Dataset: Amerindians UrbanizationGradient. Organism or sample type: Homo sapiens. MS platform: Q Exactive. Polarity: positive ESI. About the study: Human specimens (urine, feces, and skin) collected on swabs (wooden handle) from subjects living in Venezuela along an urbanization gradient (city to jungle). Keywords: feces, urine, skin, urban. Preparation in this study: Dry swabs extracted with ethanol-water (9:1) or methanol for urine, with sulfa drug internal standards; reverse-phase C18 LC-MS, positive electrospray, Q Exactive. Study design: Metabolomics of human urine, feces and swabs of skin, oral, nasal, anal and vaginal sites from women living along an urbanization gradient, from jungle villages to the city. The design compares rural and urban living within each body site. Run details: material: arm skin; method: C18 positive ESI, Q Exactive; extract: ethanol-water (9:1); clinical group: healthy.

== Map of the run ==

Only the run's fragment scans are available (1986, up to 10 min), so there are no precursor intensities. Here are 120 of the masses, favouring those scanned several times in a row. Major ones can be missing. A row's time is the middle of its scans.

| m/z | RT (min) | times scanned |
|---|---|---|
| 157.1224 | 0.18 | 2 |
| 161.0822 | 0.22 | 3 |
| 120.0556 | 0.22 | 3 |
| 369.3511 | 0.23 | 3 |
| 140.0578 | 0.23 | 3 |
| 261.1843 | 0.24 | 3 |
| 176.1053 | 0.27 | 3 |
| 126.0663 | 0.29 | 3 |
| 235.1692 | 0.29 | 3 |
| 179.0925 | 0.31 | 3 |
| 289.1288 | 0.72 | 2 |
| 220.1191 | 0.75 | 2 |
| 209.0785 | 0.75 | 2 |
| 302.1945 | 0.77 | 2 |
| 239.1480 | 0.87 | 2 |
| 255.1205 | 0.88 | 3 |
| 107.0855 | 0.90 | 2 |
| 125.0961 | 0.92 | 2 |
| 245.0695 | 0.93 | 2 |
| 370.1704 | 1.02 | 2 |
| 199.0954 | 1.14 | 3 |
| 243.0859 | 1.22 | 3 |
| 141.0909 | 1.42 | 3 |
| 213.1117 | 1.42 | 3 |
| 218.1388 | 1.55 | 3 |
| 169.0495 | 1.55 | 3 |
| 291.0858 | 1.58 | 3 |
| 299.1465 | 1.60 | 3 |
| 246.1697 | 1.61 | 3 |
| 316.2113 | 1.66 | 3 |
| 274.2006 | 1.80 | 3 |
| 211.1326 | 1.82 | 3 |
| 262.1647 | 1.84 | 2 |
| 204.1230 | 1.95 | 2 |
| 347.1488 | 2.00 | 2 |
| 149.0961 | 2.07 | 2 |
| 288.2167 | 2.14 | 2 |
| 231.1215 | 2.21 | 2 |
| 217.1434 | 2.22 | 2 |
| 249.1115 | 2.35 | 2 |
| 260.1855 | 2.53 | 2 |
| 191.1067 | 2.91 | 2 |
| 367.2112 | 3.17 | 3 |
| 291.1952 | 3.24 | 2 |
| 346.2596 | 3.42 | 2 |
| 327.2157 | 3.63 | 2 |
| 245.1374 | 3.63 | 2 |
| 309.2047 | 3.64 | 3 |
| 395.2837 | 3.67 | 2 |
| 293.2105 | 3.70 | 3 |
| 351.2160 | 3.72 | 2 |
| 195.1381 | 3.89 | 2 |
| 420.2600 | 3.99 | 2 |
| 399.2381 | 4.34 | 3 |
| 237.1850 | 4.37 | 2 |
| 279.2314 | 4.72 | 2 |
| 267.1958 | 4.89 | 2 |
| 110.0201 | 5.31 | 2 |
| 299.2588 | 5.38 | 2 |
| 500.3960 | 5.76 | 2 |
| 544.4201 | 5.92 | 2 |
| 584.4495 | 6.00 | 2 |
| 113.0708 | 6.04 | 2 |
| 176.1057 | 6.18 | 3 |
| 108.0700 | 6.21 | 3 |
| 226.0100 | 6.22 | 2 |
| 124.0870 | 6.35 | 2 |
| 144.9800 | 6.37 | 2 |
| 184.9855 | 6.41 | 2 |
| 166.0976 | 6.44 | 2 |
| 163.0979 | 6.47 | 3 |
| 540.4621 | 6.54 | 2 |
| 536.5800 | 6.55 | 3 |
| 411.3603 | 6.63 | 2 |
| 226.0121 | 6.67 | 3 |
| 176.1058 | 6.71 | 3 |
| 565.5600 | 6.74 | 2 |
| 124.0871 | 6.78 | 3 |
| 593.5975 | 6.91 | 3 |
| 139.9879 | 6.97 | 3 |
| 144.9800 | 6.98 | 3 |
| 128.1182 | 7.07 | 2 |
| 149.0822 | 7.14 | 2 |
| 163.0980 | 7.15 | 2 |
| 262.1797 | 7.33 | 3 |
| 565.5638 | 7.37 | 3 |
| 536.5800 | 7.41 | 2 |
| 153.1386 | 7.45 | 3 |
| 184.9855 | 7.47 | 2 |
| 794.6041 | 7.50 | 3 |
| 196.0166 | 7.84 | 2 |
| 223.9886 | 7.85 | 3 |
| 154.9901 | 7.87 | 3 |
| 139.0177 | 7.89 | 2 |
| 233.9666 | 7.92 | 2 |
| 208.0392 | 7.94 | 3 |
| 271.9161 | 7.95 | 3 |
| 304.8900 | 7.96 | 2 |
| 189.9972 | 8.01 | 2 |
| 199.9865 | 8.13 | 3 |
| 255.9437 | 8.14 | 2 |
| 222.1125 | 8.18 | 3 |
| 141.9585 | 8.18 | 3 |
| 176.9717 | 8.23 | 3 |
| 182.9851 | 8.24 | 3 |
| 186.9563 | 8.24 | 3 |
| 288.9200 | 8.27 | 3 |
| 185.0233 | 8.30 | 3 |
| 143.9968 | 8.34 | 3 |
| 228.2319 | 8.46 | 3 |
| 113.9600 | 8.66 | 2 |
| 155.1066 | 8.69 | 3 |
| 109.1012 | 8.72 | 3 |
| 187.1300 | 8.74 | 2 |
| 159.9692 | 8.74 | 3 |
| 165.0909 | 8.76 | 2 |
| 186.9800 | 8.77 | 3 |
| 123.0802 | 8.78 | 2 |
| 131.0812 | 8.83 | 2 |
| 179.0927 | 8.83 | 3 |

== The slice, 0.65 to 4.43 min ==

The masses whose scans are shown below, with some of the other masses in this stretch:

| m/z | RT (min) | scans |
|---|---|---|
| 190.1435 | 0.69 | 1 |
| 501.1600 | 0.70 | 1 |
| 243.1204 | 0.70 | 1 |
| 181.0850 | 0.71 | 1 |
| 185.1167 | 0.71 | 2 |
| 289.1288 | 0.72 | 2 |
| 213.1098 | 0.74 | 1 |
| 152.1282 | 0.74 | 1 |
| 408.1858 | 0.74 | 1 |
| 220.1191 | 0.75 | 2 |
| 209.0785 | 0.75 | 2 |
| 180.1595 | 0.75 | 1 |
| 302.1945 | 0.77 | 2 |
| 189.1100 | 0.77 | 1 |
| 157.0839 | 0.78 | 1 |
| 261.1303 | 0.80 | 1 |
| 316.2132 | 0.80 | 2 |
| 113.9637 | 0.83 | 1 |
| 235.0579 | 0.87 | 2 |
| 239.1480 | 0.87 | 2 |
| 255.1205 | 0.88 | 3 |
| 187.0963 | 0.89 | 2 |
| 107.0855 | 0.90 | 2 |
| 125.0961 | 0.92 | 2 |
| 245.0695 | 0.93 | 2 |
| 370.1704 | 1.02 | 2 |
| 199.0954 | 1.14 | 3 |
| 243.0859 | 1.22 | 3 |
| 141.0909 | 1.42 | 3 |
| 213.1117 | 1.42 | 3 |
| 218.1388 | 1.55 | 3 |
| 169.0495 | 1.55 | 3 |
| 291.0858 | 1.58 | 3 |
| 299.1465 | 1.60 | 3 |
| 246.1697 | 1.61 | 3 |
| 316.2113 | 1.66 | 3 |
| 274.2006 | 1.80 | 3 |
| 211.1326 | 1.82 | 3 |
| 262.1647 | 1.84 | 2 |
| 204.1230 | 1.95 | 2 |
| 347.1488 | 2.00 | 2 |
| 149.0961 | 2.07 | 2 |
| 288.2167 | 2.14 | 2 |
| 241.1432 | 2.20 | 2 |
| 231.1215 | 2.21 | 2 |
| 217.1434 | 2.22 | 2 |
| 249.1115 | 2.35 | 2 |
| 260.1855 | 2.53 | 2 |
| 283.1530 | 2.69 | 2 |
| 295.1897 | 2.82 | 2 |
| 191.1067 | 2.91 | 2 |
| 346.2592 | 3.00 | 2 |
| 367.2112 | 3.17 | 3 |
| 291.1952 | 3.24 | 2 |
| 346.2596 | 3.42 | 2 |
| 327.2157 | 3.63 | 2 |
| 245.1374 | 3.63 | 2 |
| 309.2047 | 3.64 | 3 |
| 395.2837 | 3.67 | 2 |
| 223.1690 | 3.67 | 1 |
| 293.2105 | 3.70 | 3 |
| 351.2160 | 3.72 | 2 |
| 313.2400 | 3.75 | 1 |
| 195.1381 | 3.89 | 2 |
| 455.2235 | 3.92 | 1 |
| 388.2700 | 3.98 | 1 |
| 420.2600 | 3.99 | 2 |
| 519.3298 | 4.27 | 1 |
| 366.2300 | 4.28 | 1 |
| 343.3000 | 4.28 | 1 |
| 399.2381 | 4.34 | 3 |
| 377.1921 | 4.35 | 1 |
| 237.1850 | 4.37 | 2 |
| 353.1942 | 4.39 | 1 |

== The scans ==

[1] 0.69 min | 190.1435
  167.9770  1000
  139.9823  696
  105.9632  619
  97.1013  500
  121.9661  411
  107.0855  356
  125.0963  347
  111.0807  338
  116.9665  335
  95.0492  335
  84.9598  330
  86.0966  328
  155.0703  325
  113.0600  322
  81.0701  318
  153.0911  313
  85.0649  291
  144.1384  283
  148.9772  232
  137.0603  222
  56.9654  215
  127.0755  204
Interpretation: The ion is C9H20NO3+. A better scan would help confirm this.

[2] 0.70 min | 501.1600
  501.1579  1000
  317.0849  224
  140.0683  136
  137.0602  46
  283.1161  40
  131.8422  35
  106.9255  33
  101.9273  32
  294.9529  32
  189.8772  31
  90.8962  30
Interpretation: Ion C20H30NaO13+, likely [M+Na]+ of C20H30O13; structure open. A better scan would help confirm this. (p = 0.90).
Assigned peaks: m/z 501.1579 precursor; m/z 317.0849 C11H18NaO9+; m/z 283.1161 C12H20NaO6+; m/z 137.0602 C8H9O2+

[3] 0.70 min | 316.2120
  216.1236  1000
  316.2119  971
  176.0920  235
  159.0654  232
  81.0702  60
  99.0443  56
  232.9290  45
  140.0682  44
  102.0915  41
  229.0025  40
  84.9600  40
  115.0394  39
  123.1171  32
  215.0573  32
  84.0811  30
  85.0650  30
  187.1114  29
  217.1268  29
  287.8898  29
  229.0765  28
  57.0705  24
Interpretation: Tentatively COC(=O)CCC(=O)OCCN1C(C)(C)CC(O)CC1(C)C (C16H29NO5, [M+H]+). (p = 0.64).
Structure candidates for C16H29NO5 [M+H]+, most likely first: 0.64 COC(=O)CCC(=O)OCCN1C(C)(C)CC(O)CC1(C)C; 0.06 C=C(CC(=O)OC)OOCCN1C(C)(C)CC(O)CC1(C)C; 0.03 COC(=O)CCC(=O)OCCN1C(C)(C)CCC(O)C1(C)C; 0.27 other
Assigned peaks: m/z 316.2119 precursor; m/z 216.1236 C10H18NO4+; m/z 176.0920 C7H14NO4+; m/z 159.0654 C7H11O4+; m/z 102.0915 C5H12NO+; m/z 99.0443 C5H7O2+; m/z 81.0702 C6H9+

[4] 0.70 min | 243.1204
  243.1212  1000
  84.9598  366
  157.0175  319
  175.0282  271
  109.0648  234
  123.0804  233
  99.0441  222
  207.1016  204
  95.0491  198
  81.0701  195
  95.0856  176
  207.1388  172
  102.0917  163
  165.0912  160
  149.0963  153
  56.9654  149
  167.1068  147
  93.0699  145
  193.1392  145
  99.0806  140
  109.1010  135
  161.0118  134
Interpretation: Best ion formula, uncertain: C10H20NaO5+. Another ion of the same compound would help confirm this. (p = 0.87).
Assigned peaks: m/z 243.1212 precursor; m/z 167.1068 C10H15O2+; m/z 165.0912 C10H13O2+; m/z 149.0963 C10H13O+; m/z 109.1010 C8H13+; m/z 109.0648 C7H9O+; m/z 99.0806 C6H11O+; m/z 99.0441 C5H7O2+; m/z 95.0856 C7H11+; m/z 95.0491 C6H7O+; m/z 93.0699 C7H9+; m/z 81.0701 C6H9+

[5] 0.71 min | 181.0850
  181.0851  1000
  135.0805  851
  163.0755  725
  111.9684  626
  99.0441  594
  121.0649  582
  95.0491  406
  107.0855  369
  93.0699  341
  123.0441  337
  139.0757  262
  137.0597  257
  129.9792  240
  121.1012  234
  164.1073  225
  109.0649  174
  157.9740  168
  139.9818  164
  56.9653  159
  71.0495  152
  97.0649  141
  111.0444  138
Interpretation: Ion C10H13O3+, likely [M+H]+ of C10H12O3; structure open. (p = 0.71).
Assigned peaks: m/z 181.0851 precursor; m/z 163.0755 C10H11O2+ (H2O lost); m/z 139.0757 C8H11O2+ (C2H2O lost); m/z 137.0597 C8H9O2+ (C2H4O lost); m/z 123.0441 C7H7O2+ (C3H6O lost); m/z 121.0649 C8H9O+ (C2H4O2 lost); m/z 111.0444 C6H7O2+ (C4H6O lost); m/z 109.0649 C7H9O+ (C3H4O2 lost); m/z 107.0855 C8H11+ (C2H2O3 lost); m/z 99.0441 C5H7O2+ (C5H6O lost); m/z 97.0649 C6H9O+ (C4H4O2 lost); m/z 95.0491 C6H7O+ (C4H6O2 lost); m/z 93.0699 C7H9+ (C3H4O3 lost); m/z 71.0495 C4H7O+

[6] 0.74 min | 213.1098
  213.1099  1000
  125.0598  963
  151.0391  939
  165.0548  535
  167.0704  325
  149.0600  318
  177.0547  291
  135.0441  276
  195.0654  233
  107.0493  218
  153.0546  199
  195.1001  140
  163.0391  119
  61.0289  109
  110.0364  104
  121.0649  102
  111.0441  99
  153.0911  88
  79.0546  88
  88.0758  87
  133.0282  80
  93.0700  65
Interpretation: Best ion formula, uncertain: C9H18NaO4+. The call may need more than this one scan. Much of the strong signal is not assigned to this ion.

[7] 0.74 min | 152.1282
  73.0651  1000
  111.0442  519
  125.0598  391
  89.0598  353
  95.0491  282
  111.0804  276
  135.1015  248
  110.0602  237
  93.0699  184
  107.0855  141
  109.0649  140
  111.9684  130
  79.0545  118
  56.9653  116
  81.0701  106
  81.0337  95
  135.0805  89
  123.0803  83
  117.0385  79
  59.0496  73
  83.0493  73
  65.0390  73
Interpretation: Tentatively 2-(2-Ethoxyethoxy)ethanol, CCOCCOCCO (C6H14O3, [M+NH4]+). Much of the strong signal is not assigned to this ion.

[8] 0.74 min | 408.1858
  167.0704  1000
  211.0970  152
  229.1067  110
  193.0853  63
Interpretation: [M+NH4]+ of C17H26O10; a weak lead is COc1cc(CC(O)CO)cc(OC)c1OC1OC(CO)C(O)C(O)C1O or something close to it. (p = 0.53).
Assigned peaks: m/z 229.1067 C11H17O5+; m/z 211.0970 C11H15O4+; m/z 193.0853 C11H13O3+; m/z 167.0704 C9H11O3+

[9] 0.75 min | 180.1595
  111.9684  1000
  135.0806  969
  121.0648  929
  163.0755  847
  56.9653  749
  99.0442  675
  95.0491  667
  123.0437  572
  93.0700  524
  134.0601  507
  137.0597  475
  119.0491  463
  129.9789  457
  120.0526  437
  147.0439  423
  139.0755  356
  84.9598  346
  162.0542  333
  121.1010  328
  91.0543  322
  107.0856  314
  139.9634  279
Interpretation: Best ion formula, uncertain: C8H22NO3+. Another ion of the same compound would help confirm this. Much of the strong signal is not assigned to this ion.

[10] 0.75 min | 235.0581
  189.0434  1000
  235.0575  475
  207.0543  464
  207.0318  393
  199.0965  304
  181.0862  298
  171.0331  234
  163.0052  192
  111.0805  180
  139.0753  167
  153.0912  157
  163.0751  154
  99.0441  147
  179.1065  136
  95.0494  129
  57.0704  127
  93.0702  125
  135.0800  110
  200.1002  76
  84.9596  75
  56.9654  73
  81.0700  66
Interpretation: Best ion formula, uncertain: C10H12NaO5+. A better scan would help confirm this. Much of the strong signal is not assigned to this ion.

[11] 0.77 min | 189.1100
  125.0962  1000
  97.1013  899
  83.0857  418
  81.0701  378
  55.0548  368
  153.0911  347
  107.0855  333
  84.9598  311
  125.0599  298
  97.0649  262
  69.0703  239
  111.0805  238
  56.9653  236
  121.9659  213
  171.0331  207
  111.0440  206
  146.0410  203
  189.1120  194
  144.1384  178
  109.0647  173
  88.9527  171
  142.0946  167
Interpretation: Ion C9H17O4+, likely [M+H]+ of C9H16O4; structure open. (p = 0.81).
Assigned peaks: m/z 189.1120 precursor; m/z 153.0911 C9H13O2+ (2 H2O lost); m/z 125.0599 C7H9O2+; m/z 111.0805 C7H11O+ (C2H6O3 lost); m/z 111.0440 C6H7O2+; m/z 109.0647 C7H9O+; m/z 107.0855 C8H11+; m/z 97.1013 C7H13+ (C2H4O4 lost); m/z 97.0649 C6H9O+ (C3H8O3 lost); m/z 83.0857 C6H11+; m/z 81.0701 C6H9+; m/z 69.0703 C5H9+; m/z 55.0548 C4H7+

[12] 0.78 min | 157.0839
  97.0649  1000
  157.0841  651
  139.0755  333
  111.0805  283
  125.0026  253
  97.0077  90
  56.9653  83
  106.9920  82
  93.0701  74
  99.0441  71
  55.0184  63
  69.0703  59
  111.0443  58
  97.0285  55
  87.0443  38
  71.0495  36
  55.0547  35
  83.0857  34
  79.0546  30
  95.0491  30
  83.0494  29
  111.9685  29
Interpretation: Elutes with scan 7, and the two masses fit one molecule, C6H14O3, as [M+NH4]+ there and [M+Na]+ here. So this ion is probably C6H14NaO3+.
Assigned peaks: m/z 157.0841 precursor; m/z 97.0649 C6H9O+; m/z 69.0703 C5H9+; m/z 55.0184 C3H3O+

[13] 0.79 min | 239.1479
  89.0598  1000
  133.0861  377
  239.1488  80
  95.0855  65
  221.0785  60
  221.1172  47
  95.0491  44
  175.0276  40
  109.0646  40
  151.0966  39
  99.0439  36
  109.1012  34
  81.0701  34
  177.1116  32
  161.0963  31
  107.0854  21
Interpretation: Likely pentaethylene glycol, OCCOCCOCCOCCOCCO (C10H22O6, [M+H]+). (p = 0.86). Class: Organooxygen compounds.
Structure candidates for C10H22O6 [M+H]+, most likely first: 0.86 pentaethylene glycol, OCCOCCOCCOCCOCCO; 0.14 other
Assigned peaks: m/z 239.1488 precursor; m/z 109.0646 C7H9O+; m/z 95.0855 C7H11+; m/z 95.0491 C6H7O+; m/z 89.0598 C4H9O2+ (piece *CCOCCO)

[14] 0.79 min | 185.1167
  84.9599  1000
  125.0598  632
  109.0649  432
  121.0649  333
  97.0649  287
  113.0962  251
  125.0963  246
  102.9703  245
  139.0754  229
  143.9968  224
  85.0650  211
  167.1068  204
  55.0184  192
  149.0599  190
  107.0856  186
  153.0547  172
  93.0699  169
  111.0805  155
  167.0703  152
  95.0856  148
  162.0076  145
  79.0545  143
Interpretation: Ion C10H17O3+, likely [M+H]+ of C10H16O3; structure open. (p = 0.83).
Assigned peaks: m/z 167.1068 C10H15O2+ (H2O lost); m/z 139.0754 C8H11O2+ (C2H6O lost); m/z 125.0598 C7H9O2+ (C3H8O lost); m/z 121.0649 C8H9O+; m/z 113.0962 C7H13O+ (C3H4O2 lost); m/z 111.0805 C7H11O+ (C3H6O2 lost); m/z 109.0649 C7H9O+ (C3H8O2 lost); m/z 107.0856 C8H11+ (C2H6O3 lost); m/z 97.0649 C6H9O+ (C4H8O2 lost); m/z 95.0856 C7H11+ (C3H6O3 lost); m/z 93.0699 C7H9+ (C3H8O3 lost); m/z 85.0650 C5H9O+; m/z 79.0545 C6H7+; m/z 55.0184 C3H3O+

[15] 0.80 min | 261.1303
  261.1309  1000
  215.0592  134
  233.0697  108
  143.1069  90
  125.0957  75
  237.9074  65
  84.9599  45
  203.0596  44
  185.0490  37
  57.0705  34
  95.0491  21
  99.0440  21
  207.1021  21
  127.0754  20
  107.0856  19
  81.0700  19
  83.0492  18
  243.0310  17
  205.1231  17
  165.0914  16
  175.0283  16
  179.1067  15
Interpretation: Comes out with scan 13, and together they fit one molecule, C10H22O6, as [M+H]+ there and [M+Na]+ here. That would make the ion C10H22NaO6+.

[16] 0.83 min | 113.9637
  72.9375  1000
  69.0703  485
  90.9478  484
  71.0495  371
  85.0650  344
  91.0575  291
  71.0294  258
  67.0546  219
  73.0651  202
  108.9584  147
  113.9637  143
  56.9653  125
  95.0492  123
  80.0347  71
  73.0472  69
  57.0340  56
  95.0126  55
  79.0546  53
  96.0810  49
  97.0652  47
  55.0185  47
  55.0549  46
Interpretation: Reads as iron adduct ion (FeC2H4NO+). A better scan would help confirm this. (p = 0.90)

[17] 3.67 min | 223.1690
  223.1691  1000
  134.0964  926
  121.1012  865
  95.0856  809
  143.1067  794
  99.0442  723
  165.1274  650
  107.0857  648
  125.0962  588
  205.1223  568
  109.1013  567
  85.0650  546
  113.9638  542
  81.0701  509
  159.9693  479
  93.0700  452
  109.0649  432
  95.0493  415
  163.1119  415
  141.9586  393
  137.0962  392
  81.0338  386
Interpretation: Best ion formula, uncertain: C14H23O2+. (p = 0.87).
Structure candidates for C14H22O2 [M+H]+, most likely first: 0.25 Rishitin, C=C(C)C1CCC2=C(C1)C(C)C(O)C(O)C2; 0.19 CC1CCC(O)(C(C)C)C2=CC(=O)CCC21; 0.07 CC(C)C1CCC(C)C2(O)CCC(=O)C=C12; 0.49 other
Assigned peaks: m/z 223.1691 precursor; m/z 165.1274 C11H17O+ (C3H6O lost); m/z 163.1119 C11H15O+ (C3H8O lost); m/z 143.1067 C8H15O2+ (C6H8 lost); m/z 137.0962 C9H13O+ (C5H10O lost); m/z 109.1013 C8H13+; m/z 109.0649 C7H9O+; m/z 107.0857 C8H11+; m/z 99.0442 C5H7O2+; m/z 95.0856 C7H11+; m/z 95.0493 C6H7O+; m/z 93.0700 C7H9+; m/z 85.0650 C5H9O+; m/z 81.0701 C6H9+; m/z 81.0338 C5H5O+

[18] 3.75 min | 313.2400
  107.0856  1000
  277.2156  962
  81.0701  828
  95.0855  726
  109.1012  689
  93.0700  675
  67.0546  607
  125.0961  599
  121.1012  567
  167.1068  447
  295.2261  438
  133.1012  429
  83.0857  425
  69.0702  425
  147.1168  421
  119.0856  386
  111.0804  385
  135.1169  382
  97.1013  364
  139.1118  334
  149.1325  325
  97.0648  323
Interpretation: Small ions: 149.1325 C11H17+, 135.1169 C10H15+, 109.1012 C8H13+, 107.0856 C8H11+, 97.1013 C7H13+, 95.0855 C7H11+, 93.0700 C7H9+, 83.0857 C6H11+, 81.0701 C6H9+, 69.0702 C5H9+, 67.0546 C5H7+.

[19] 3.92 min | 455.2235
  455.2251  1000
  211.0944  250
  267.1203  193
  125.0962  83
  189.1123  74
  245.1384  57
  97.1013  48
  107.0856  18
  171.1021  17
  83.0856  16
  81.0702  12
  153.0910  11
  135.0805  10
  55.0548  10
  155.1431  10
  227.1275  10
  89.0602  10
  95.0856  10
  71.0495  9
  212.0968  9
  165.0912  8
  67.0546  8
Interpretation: Best ion formula, uncertain: C21H36NaO9+.
Assigned peaks: m/z 455.2251 precursor; m/z 267.1203 C12H20NaO5+; m/z 245.1384 C12H21O5+; m/z 211.0944 C9H16NaO4+; m/z 189.1123 C9H17O4+; m/z 171.1021 C9H15O3+; m/z 155.1431 C10H19O+; m/z 153.0910 C9H13O2+; m/z 107.0856 C8H11+; m/z 97.1013 C7H13+; m/z 83.0856 C6H11+; m/z 81.0702 C6H9+; m/z 55.0548 C4H7+

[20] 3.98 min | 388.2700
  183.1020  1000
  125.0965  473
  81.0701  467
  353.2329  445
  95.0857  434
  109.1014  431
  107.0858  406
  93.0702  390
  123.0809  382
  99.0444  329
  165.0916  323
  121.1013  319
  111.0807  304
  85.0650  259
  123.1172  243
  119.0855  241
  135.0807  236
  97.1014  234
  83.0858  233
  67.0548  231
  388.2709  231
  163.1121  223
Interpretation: Ion C20H38NO6+, likely [M+NH4]+ of C20H34O6; structure open. (p = 0.77).
Assigned peaks: m/z 388.2709 precursor; m/z 353.2329 C20H33O5+ (H2O + NH3 lost); m/z 183.1020 C10H15O3+; m/z 165.0916 C10H13O2+; m/z 163.1121 C11H15O+; m/z 123.1172 C9H15+; m/z 119.0855 C9H11+; m/z 111.0807 C7H11O+; m/z 109.1014 C8H13+; m/z 107.0858 C8H11+; m/z 99.0444 C5H7O2+; m/z 97.1014 C7H13+; m/z 95.0857 C7H11+; m/z 93.0702 C7H9+; m/z 85.0650 C5H9O+; m/z 83.0858 C6H11+; m/z 81.0701 C6H9+; m/z 67.0548 C5H7+

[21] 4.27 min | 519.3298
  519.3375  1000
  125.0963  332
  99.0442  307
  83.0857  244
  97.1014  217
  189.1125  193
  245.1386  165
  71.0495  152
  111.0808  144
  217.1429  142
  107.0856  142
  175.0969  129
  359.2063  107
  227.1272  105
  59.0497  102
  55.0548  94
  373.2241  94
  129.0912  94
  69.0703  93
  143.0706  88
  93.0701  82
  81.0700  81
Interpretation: Tentative formulas, best first: C30H47O7+, score 0.45. Small ions: 143.0706 C7H11O3+, 129.0912 C7H13O2+, 111.0808 C7H11O+, 107.0856 C8H11+, 97.1014 C7H13+, 93.0701 C7H9+, 83.0857 C6H11+, 81.0700 C6H9+, 71.0495 C4H7O+, 69.0703 C5H9+, 59.0497 C3H7O+, 55.0548 C4H7+.

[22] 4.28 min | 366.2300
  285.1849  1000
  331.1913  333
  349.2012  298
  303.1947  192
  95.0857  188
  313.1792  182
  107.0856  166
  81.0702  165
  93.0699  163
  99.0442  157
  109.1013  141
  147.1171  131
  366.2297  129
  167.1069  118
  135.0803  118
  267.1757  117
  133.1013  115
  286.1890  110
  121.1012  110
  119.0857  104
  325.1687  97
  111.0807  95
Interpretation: Small ions: 147.1171 C11H15+, 119.0857 C9H11+, 111.0807 C7H11O+, 109.1013 C8H13+, 107.0856 C8H11+, 95.0857 C7H11+, 93.0699 C7H9+, 81.0702 C6H9+.

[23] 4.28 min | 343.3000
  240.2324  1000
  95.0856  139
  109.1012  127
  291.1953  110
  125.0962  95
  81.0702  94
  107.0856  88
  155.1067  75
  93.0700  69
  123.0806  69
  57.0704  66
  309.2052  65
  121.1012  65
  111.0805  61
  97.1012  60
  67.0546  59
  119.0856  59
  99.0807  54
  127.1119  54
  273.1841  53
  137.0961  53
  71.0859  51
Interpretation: Small ions: 119.0856 C9H11+, 109.1012 C8H13+, 107.0856 C8H11+, 99.0807 C6H11O+, 97.1012 C7H13+, 95.0856 C7H11+, 93.0700 C7H9+, 81.0702 C6H9+, 71.0859 C5H11+, 67.0546 C5H7+, 57.0704 C4H9+.

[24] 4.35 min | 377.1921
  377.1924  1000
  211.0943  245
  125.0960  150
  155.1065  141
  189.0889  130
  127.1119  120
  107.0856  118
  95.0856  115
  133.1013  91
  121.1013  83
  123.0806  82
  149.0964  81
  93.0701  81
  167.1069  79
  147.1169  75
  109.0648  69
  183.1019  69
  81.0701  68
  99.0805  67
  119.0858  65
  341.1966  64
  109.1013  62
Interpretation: Best ion formula, uncertain: C19H30NaO6+. Another ion of the same compound would help confirm this. (p = 0.86).
Assigned peaks: m/z 377.1924 precursor; m/z 341.1966 C18H29O6+ (CHNa lost); m/z 211.0943 C9H16NaO4+; m/z 189.0889 C10H14NaO2+; m/z 183.1019 C10H15O3+; m/z 167.1069 C10H15O2+; m/z 155.1065 C9H15O2+; m/z 149.0964 C10H13O+; m/z 147.1169 C11H15+; m/z 127.1119 C8H15O+; m/z 119.0858 C9H11+; m/z 109.1013 C8H13+; m/z 109.0648 C7H9O+; m/z 107.0856 C8H11+; m/z 99.0805 C6H11O+; m/z 95.0856 C7H11+; m/z 93.0701 C7H9+; m/z 81.0701 C6H9+

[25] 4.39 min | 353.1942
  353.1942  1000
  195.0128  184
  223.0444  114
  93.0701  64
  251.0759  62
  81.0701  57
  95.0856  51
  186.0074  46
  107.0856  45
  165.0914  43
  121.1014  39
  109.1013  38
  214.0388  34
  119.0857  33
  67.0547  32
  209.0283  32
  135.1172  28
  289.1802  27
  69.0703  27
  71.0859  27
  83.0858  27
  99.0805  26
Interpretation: Ion C17H30NaO6+, likely [M+Na]+ of C17H30O6; structure open. (p = 0.92). Class: Fatty Acyls. Another ion of the same compound would help confirm this.
Assigned peaks: m/z 353.1942 precursor; m/z 165.0914 C10H13O2+; m/z 135.1172 C10H15+; m/z 119.0857 C9H11+; m/z 109.1013 C8H13+; m/z 107.0856 C8H11+; m/z 99.0805 C6H11O+; m/z 95.0856 C7H11+; m/z 93.0701 C7H9+; m/z 83.0858 C6H11+; m/z 81.0701 C6H9+; m/z 71.0859 C5H11+; m/z 69.0703 C5H9+; m/z 67.0547 C5H7+

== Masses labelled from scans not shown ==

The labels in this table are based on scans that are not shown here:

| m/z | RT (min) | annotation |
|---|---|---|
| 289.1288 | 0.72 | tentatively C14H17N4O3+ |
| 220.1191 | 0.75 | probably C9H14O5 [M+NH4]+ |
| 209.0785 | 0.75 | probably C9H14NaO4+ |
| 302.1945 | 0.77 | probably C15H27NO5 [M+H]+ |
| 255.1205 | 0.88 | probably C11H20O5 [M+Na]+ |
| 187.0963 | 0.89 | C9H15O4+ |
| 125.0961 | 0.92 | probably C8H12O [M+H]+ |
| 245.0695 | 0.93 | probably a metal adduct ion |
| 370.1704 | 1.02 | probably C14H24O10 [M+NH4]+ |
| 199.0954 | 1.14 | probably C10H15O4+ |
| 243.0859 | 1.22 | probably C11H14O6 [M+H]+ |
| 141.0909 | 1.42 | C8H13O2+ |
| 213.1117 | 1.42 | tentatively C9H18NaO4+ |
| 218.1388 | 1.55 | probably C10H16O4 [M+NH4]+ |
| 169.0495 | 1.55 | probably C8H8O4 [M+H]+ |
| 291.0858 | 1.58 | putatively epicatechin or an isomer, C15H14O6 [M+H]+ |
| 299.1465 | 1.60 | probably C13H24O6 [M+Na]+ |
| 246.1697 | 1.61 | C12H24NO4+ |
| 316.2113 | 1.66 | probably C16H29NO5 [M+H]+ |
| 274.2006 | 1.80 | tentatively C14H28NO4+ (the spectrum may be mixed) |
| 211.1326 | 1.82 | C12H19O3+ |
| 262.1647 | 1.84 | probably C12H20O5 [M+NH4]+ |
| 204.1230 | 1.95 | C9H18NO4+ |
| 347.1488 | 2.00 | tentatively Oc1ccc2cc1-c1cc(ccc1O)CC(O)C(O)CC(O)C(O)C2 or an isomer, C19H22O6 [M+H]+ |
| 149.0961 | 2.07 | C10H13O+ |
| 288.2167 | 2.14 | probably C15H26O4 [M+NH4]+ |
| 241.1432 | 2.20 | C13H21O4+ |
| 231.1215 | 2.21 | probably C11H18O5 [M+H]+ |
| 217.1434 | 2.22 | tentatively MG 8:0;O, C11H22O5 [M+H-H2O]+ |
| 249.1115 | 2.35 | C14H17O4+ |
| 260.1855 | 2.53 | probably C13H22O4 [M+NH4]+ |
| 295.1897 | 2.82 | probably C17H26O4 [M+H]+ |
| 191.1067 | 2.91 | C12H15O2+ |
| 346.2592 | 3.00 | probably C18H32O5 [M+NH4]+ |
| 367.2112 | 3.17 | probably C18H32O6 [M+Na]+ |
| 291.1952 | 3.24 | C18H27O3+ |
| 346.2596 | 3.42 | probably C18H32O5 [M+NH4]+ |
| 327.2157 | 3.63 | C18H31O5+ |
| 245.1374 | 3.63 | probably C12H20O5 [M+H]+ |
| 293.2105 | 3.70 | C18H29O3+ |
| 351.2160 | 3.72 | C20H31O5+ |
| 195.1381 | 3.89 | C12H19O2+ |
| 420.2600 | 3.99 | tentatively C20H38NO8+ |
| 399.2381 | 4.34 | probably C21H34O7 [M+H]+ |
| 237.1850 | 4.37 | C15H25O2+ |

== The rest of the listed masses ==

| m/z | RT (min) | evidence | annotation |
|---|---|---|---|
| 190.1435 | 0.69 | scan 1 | probably C9H20NO3+ |
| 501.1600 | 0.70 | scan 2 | probably C20H30O13 [M+Na]+ |
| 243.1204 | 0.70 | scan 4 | tentatively C10H20NaO5+ |
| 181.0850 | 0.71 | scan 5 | probably C10H12O3 [M+H]+ |
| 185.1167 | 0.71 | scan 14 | probably C10H16O3 [M+H]+ |
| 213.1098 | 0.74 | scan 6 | tentatively C9H18NaO4+ (the spectrum may be mixed) |
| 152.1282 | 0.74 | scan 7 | tentatively 2-(2-Ethoxyethoxy)ethanol, C6H14O3 [M+NH4]+ (the spectrum may be mixed), usually a lab contaminant |
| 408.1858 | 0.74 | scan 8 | tentatively COc1cc(CC(O)CO)cc(OC)c1OC1OC(CO)C(O)C(O)C1O or an isomer, C17H26O10 [M+NH4]+ |
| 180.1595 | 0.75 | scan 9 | tentatively C8H22NO3+ (the spectrum may be mixed) |
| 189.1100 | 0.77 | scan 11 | probably C9H16O4 [M+H]+ |
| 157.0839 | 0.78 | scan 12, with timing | probably [M+Na]+ of the molecule that gives 152.1282 (tentatively 2-(2-Ethoxyethoxy)ethanol), usually a lab contaminant |
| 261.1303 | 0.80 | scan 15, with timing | probably [M+Na]+ of the molecule that gives 239.1480 (likely pentaethylene glycol), usually a lab contaminant |
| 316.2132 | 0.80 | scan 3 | tentatively COC(=O)CCC(=O)OCCN1C(C)(C)CC(O)CC1(C)C, C16H29NO5 [M+H]+, usually a lab contaminant |
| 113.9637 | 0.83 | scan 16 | probably an iron adduct ion |
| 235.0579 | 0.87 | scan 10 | tentatively C10H12NaO5+ (the spectrum may be mixed) |
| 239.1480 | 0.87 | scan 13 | likely pentaethylene glycol, C10H22O6 [M+H]+, usually a lab contaminant |
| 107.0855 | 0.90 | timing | probably [M+H-H2O]+ of the molecule that gives 125.0961 (C8H12O) |
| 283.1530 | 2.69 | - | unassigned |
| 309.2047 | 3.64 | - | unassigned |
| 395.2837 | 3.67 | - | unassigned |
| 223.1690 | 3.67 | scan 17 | tentatively C14H23O2+ |
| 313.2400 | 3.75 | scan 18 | unassigned |
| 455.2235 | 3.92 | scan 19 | tentatively C21H36NaO9+ |
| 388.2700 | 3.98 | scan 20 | probably C20H34O6 [M+NH4]+ |
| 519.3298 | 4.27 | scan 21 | unassigned |
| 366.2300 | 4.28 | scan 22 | unassigned |
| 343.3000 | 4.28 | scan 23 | unassigned |
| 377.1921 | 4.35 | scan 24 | tentatively C19H30NaO6+ |
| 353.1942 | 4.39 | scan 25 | probably C17H30O6 [M+Na]+ |

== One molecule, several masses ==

- At 0.74 min, 2 masses probably come from one molecule, tentatively 2-(2-Ethoxyethoxy)ethanol (C6H14O3), usually a lab contaminant: 152.1282 [M+NH4]+ and 157.0839 [M+Na]+.
- At 0.87 min, 2 masses probably come from one molecule, likely pentaethylene glycol (C10H22O6), usually a lab contaminant: 239.1480 [M+H]+ and 261.1303 [M+Na]+.
- At 0.92 min, 2 masses probably come from one molecule, C8H12O: 125.0961 [M+H]+ and 107.0855 [M+H-H2O]+.